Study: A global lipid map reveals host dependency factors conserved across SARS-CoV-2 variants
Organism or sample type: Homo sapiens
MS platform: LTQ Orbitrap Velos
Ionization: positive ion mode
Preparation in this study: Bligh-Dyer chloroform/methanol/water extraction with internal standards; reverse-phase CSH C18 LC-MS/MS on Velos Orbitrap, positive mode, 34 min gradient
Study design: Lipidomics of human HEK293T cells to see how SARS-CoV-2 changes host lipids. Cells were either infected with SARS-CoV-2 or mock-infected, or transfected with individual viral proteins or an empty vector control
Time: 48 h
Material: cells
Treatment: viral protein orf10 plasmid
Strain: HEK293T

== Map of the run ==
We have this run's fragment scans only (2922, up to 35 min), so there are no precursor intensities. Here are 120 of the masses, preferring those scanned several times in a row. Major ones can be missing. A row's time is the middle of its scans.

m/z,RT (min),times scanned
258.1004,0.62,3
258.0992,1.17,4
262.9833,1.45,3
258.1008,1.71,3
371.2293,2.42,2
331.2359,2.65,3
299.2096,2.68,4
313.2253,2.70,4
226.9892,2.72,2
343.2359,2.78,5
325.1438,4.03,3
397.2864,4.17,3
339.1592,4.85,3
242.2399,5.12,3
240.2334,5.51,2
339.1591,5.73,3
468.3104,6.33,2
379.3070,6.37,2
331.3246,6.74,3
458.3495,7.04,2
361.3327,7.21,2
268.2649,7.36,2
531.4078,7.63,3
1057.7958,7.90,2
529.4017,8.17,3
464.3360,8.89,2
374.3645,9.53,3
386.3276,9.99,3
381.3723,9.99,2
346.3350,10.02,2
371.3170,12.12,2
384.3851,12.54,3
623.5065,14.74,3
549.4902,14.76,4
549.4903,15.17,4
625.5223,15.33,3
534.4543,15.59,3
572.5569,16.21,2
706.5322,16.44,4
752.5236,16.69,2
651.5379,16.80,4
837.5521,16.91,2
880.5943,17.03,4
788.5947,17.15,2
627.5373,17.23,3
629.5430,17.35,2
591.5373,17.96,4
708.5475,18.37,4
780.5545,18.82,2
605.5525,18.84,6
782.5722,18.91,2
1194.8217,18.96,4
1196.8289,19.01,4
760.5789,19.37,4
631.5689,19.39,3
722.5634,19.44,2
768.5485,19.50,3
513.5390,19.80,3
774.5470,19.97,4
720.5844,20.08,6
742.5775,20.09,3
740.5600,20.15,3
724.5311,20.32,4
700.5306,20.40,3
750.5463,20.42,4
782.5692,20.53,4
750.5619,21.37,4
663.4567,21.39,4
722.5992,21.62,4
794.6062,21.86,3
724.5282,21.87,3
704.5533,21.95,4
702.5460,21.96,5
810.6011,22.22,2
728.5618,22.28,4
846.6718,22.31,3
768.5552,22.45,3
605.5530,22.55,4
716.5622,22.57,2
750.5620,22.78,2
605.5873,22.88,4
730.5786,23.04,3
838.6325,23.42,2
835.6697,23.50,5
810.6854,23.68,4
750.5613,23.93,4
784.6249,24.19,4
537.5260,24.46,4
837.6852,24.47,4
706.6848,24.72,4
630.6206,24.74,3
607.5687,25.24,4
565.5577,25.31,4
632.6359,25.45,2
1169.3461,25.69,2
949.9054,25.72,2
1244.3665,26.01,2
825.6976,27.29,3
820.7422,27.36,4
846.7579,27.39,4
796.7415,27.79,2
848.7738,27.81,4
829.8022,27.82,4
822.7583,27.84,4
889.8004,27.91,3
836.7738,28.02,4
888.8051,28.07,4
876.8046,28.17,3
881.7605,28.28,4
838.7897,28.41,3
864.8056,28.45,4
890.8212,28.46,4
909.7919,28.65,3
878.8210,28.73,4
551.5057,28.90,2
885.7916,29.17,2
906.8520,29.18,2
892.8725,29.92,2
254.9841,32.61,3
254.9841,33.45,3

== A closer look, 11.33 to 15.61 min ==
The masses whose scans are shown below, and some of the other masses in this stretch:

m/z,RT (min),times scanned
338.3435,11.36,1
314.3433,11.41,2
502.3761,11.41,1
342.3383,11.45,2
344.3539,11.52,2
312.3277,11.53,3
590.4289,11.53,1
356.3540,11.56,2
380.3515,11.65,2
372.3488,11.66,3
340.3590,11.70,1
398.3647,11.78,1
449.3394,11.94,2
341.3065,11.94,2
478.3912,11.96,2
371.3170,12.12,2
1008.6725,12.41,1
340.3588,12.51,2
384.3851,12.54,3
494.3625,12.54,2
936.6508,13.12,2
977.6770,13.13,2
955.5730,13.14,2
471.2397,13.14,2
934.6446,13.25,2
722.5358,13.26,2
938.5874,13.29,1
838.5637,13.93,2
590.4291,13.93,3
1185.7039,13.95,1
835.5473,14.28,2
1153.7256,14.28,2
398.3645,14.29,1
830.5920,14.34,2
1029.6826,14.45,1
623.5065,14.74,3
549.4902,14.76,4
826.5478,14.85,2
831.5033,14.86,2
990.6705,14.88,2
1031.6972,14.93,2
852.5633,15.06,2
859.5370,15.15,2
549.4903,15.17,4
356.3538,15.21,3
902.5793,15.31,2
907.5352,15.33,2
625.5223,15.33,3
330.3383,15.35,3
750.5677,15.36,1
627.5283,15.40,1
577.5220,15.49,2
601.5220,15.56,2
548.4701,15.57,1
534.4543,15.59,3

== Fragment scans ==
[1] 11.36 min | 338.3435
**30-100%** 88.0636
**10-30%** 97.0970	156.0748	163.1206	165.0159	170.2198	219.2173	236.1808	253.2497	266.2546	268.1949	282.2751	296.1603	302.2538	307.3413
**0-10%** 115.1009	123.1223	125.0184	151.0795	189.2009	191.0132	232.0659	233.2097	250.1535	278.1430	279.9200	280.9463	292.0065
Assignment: Best ion formula, uncertain: C22H44NO+. A better scan would help confirm this. Some main peaks are unassigned, so the spectrum may be mixed.

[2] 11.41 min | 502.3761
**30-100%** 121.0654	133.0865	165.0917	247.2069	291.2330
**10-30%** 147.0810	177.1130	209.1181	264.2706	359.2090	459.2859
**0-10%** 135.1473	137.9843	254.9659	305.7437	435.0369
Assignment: Tentatively CCCCCCCCCc1ccc(OCCOCCOCCOCCOCCOCCO)cc1 or a related isomer (C27H48O7, [M+NH4]+). Confidence 0.51. Class: Benzene and substituted derivatives.
Structure candidates for C27H48O7 [M+NH4]+, most likely first: CCCCCCCCCc1ccc(OCCOCCOCCOCCOCCOCCO)cc1 (0.37) | CCCCCCC(C)(C)c1ccc(OCCOCCOCCOCCOCCOCCO)cc1 (0.29) | CCC(C)CCC(CC)c1ccc(OCCOCCOCCOCCOCCOCCO)cc1 (0.04) | something else (0.30)
Peaks: 359.2090 C18H31O7+ | 264.2706 C18H34N+ | 247.2069 C17H27O+ | 209.1181 C12H17O3+ | 165.0917 C10H13O2+ | 147.0810 C10H11O+ | 121.0654 C8H9O+

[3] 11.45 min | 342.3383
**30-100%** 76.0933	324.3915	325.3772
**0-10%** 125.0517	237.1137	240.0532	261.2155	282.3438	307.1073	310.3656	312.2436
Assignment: Best ion formula, uncertain: C21H44NO2+. Some main peaks are unassigned, so the spectrum may be mixed.

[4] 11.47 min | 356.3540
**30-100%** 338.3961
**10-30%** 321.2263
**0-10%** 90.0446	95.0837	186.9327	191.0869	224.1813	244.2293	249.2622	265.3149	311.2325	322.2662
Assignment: The ion is C22H46NO2+. Some main peaks are unassigned, so the spectrum may be mixed.

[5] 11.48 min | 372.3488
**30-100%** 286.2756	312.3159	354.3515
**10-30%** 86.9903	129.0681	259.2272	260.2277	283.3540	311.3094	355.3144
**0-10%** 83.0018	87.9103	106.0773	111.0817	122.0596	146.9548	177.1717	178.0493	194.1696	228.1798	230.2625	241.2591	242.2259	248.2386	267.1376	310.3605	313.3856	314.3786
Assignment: Best ion formula, uncertain: C22H46NO3+. Some main peaks are unassigned, so the spectrum may be mixed.

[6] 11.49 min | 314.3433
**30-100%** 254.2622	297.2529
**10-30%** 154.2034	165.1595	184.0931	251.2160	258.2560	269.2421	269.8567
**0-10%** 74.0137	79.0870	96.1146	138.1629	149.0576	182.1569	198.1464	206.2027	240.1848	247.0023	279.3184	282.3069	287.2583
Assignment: Best ion formula, uncertain: C20H44NO+. A better scan would help confirm this. Some main peaks are unassigned, so the spectrum may be mixed.

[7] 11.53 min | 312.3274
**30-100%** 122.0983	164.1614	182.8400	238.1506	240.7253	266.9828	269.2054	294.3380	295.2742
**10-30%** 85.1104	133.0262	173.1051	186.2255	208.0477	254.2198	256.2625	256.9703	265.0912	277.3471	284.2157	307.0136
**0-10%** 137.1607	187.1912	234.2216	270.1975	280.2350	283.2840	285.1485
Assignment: Best ion formula, uncertain: C20H42NO+. Some main peaks are unassigned, so the spectrum may be mixed.

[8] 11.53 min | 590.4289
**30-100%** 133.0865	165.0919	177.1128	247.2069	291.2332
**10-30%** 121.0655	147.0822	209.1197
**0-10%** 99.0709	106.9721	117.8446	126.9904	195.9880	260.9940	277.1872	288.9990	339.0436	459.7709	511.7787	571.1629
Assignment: Tentatively CCCCCCCCCc1ccc(OCCOCCOCCOCCOCCOCCOCCOCCO)cc1 or a related isomer (C31H56O9, [M+NH4]+). Confidence 0.52.
Structure candidates for C31H56O9 [M+NH4]+, most likely first: CCCCCCCCCc1ccc(OCCOCCOCCOCCOCCOCCOCCOCCO)cc1 (0.34) | CCC(C)CCC(CC)c1ccc(OCCOCCOCCOCCOCCOCCOCCOCCO)cc1 (0.04) | CCCCCCC(C)(C)c1ccc(OCCOCCOCCOCCOCCOCCOCCOCCO)cc1 (0.04) | CCCCC(CCCC)c1ccc(OCCOCCOCCOCCOCCOCCOCCOCCO)cc1 (0.03) | something else (0.55)
Peaks: 291.2332 C19H31O2+ | 247.2069 C17H27O+ | 165.0919 C10H13O2+ | 121.0655 C8H9O+

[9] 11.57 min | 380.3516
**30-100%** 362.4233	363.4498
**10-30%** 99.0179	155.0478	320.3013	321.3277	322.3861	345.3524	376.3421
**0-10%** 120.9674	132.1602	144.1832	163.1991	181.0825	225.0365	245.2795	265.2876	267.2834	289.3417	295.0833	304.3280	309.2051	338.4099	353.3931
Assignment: Best ion formula, uncertain: C22H47NNaO2+. Another ion of the same compound would help confirm this. Some main peaks are unassigned, so the spectrum may be mixed.

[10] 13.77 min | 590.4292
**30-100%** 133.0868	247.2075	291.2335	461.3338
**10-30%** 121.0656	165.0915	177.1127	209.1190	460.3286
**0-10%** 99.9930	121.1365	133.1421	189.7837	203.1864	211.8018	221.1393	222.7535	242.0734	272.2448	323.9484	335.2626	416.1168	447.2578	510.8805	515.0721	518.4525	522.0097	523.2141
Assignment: The ion is C31H60NO9+. Confidence 0.99.
Peaks: 460.3286 C24H46NO7+ | 291.2335 C19H31O2+ | 247.2075 C17H27O+ | 209.1190 C12H17O3+ | 165.0915 C10H13O2+ | 121.0656 C8H9O+

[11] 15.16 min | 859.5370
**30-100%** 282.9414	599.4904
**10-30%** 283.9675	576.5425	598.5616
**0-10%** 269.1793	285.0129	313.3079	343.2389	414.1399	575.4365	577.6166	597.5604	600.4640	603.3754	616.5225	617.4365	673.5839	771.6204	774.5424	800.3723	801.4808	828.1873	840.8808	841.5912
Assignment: C45H80O13P+; most likely C45H79O13P as [M+H]+. No structure assigned. A better scan would help confirm this. Confidence 0.71.
Peaks: 599.4904 C35H67O7+

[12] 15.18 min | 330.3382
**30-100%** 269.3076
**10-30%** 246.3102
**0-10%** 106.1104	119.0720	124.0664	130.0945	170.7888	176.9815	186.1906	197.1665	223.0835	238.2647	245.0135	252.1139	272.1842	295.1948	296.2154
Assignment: The ion is C20H44NO2+.

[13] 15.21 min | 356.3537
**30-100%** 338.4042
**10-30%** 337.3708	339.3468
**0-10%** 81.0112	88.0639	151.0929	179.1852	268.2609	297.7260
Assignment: The ion is C22H46NO2+. Some main peaks are unassigned, so the spectrum may be mixed.

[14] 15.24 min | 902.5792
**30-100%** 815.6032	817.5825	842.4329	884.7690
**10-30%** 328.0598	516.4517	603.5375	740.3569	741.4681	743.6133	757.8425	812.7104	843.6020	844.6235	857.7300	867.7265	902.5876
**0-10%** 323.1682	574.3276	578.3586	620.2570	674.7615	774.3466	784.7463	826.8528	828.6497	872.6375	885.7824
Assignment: Best ion formula, uncertain: C47H85NO13P+. A better scan would help confirm this. Some main peaks are unassigned, so the spectrum may be mixed.

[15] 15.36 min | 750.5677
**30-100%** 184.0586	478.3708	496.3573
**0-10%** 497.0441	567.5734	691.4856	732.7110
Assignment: Best ion formula, uncertain: C40H81NO9P+. A better scan would help confirm this.

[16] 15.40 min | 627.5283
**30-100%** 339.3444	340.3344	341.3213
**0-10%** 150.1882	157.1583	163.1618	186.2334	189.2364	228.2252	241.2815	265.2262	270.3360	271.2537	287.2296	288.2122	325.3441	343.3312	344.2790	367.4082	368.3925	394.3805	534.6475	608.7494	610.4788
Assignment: Best ion formula, uncertain: C41H69O4+.

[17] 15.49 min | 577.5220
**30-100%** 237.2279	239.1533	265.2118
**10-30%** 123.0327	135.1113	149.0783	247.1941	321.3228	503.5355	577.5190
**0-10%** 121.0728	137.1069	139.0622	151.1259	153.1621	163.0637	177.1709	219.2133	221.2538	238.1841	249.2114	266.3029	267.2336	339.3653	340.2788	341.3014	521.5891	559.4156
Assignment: The ion is C37H69O4+. A better scan would help confirm this. Some main peaks are unassigned, so the spectrum may be mixed.

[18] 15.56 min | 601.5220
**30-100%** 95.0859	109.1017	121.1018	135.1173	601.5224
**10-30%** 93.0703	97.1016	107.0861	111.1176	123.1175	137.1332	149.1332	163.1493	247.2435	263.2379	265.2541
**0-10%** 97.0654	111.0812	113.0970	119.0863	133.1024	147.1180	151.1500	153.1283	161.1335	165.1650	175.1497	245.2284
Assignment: C39H69O4+; most likely C39H70O5 as [M+H-H2O]+. No structure assigned. Confidence 0.83.
Peaks: 601.5224 C39H69O4+ (precursor) | 265.2541 C18H33O+ | 263.2379 C18H31O+ | 247.2435 C18H31+ | 245.2284 C18H29+ | 175.1497 C13H19+ | 165.1650 C12H21+ | 163.1493 C12H19+ | 161.1335 C12H17+ | 153.1283 C10H17O+ | 149.1332 C11H17+ | 147.1180 C11H15+ | 137.1332 C10H17+ | 135.1173 C10H15+ | 133.1024 C10H13+ | 123.1175 C9H15+ | 121.1018 C9H13+ | 119.0863 C9H11+ | 113.0970 C7H13O+ | 111.1176 C8H15+ | 111.0812 C7H11O+ | 109.1017 C8H13+ | 107.0861 C8H11+ | 97.1016 C7H13+ | 97.0654 C6H9O+ | 95.0859 C7H11+ | 93.0703 C7H9+

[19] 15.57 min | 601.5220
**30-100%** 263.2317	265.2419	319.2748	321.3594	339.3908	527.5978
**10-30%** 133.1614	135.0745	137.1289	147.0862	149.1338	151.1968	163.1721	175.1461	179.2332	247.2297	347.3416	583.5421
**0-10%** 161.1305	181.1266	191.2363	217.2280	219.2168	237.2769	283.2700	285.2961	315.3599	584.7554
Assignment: Best ion formula, uncertain: C39H69O4+. Some main peaks are unassigned, so the spectrum may be mixed.

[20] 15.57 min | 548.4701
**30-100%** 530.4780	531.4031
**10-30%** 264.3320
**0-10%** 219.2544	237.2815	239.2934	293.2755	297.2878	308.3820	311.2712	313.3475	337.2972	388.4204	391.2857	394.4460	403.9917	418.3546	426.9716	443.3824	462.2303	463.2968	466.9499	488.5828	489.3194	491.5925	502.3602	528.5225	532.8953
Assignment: Best ion formula, uncertain: C34H62NO4+. A better scan would help confirm this. Some main peaks are unassigned, so the spectrum may be mixed.

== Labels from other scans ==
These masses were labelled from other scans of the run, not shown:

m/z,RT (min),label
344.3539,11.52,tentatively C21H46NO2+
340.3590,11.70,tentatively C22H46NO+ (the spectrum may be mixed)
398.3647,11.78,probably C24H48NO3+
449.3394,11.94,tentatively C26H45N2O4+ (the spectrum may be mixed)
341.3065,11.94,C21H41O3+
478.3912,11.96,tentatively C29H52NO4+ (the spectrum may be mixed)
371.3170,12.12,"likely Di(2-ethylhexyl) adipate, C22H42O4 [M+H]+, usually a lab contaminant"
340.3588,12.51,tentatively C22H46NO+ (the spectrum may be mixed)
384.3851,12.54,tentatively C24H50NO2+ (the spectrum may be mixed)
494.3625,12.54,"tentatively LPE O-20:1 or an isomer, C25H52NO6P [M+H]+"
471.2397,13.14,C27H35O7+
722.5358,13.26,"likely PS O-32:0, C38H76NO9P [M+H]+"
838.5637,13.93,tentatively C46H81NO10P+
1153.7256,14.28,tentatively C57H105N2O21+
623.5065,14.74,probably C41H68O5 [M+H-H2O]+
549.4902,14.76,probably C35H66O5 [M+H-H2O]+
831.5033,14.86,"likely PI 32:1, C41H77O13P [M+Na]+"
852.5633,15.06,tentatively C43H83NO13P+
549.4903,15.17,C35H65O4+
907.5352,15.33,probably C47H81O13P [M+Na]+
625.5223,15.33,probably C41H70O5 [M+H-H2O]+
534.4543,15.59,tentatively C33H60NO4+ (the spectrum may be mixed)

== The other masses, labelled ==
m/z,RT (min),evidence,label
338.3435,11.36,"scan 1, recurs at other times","tentatively C22H44NO+ (the spectrum may be mixed) (perhaps background, or a peak's tail)"
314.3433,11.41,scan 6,tentatively C20H44NO+ (the spectrum may be mixed)
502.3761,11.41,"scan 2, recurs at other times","tentatively CCCCCCCCCc1ccc(OCCOCCOCCOCCOCCOCCO)cc1 or an isomer, C27H48O7 [M+NH4]+, usually a lab contaminant (perhaps background, or a peak's tail)"
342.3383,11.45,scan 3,tentatively C21H44NO2+ (the spectrum may be mixed)
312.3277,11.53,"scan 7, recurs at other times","tentatively C20H42NO+ (the spectrum may be mixed) (perhaps background, or a peak's tail)"
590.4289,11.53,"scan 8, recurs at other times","tentatively CCCCCCCCCc1ccc(OCCOCCOCCOCCOCCOCCOCCOCCO)cc1 or an isomer, C31H56O9 [M+NH4]+, usually a lab contaminant (perhaps background, or a peak's tail)"
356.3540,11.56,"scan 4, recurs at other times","probably C22H46NO2+ (the spectrum may be mixed) (perhaps background, or a peak's tail)"
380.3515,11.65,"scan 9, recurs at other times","tentatively C22H47NNaO2+ (the spectrum may be mixed) (perhaps background, or a peak's tail)"
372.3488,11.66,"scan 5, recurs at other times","tentatively C22H46NO3+ (the spectrum may be mixed) (perhaps background, or a peak's tail)"
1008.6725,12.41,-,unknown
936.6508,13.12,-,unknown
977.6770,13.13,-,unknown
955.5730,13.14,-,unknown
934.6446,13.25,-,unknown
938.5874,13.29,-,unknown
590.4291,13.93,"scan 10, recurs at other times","C31H60NO9+ (perhaps background, or a peak's tail)"
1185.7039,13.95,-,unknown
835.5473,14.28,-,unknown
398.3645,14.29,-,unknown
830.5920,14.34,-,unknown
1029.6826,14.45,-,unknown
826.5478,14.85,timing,probably [M+NH4]+ of the molecule that gives 831.5033 (likely PI 32:1)
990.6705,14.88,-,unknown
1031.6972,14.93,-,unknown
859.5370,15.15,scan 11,probably C45H79O13P [M+H]+
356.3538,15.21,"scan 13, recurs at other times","probably C22H46NO2+ (the spectrum may be mixed) (perhaps background, or a peak's tail)"
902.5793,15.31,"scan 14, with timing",probably [M+NH4]+ of the molecule that gives 907.5352 (C47H81O13P)
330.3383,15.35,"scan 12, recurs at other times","probably C20H44NO2+ (perhaps background, or a peak's tail)"
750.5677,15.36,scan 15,tentatively C40H81NO9P+
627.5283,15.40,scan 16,perhaps an isotope peak of C41H69O4+
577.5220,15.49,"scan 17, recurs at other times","probably C37H69O4+ (the spectrum may be mixed) (perhaps background, or a peak's tail)"
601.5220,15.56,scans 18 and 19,probably C39H70O5 [M+H-H2O]+
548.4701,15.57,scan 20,tentatively C34H62NO4+ (the spectrum may be mixed)

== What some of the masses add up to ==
- At 14.86 min, 2 masses probably come from one molecule, likely PI 32:1 (C41H77O13P): 831.5033 [M+Na]+ and 826.5478 [M+NH4]+.
- At 15.33 min, 2 masses probably come from one molecule, C47H81O13P: 907.5352 [M+Na]+ and 902.5793 [M+NH4]+.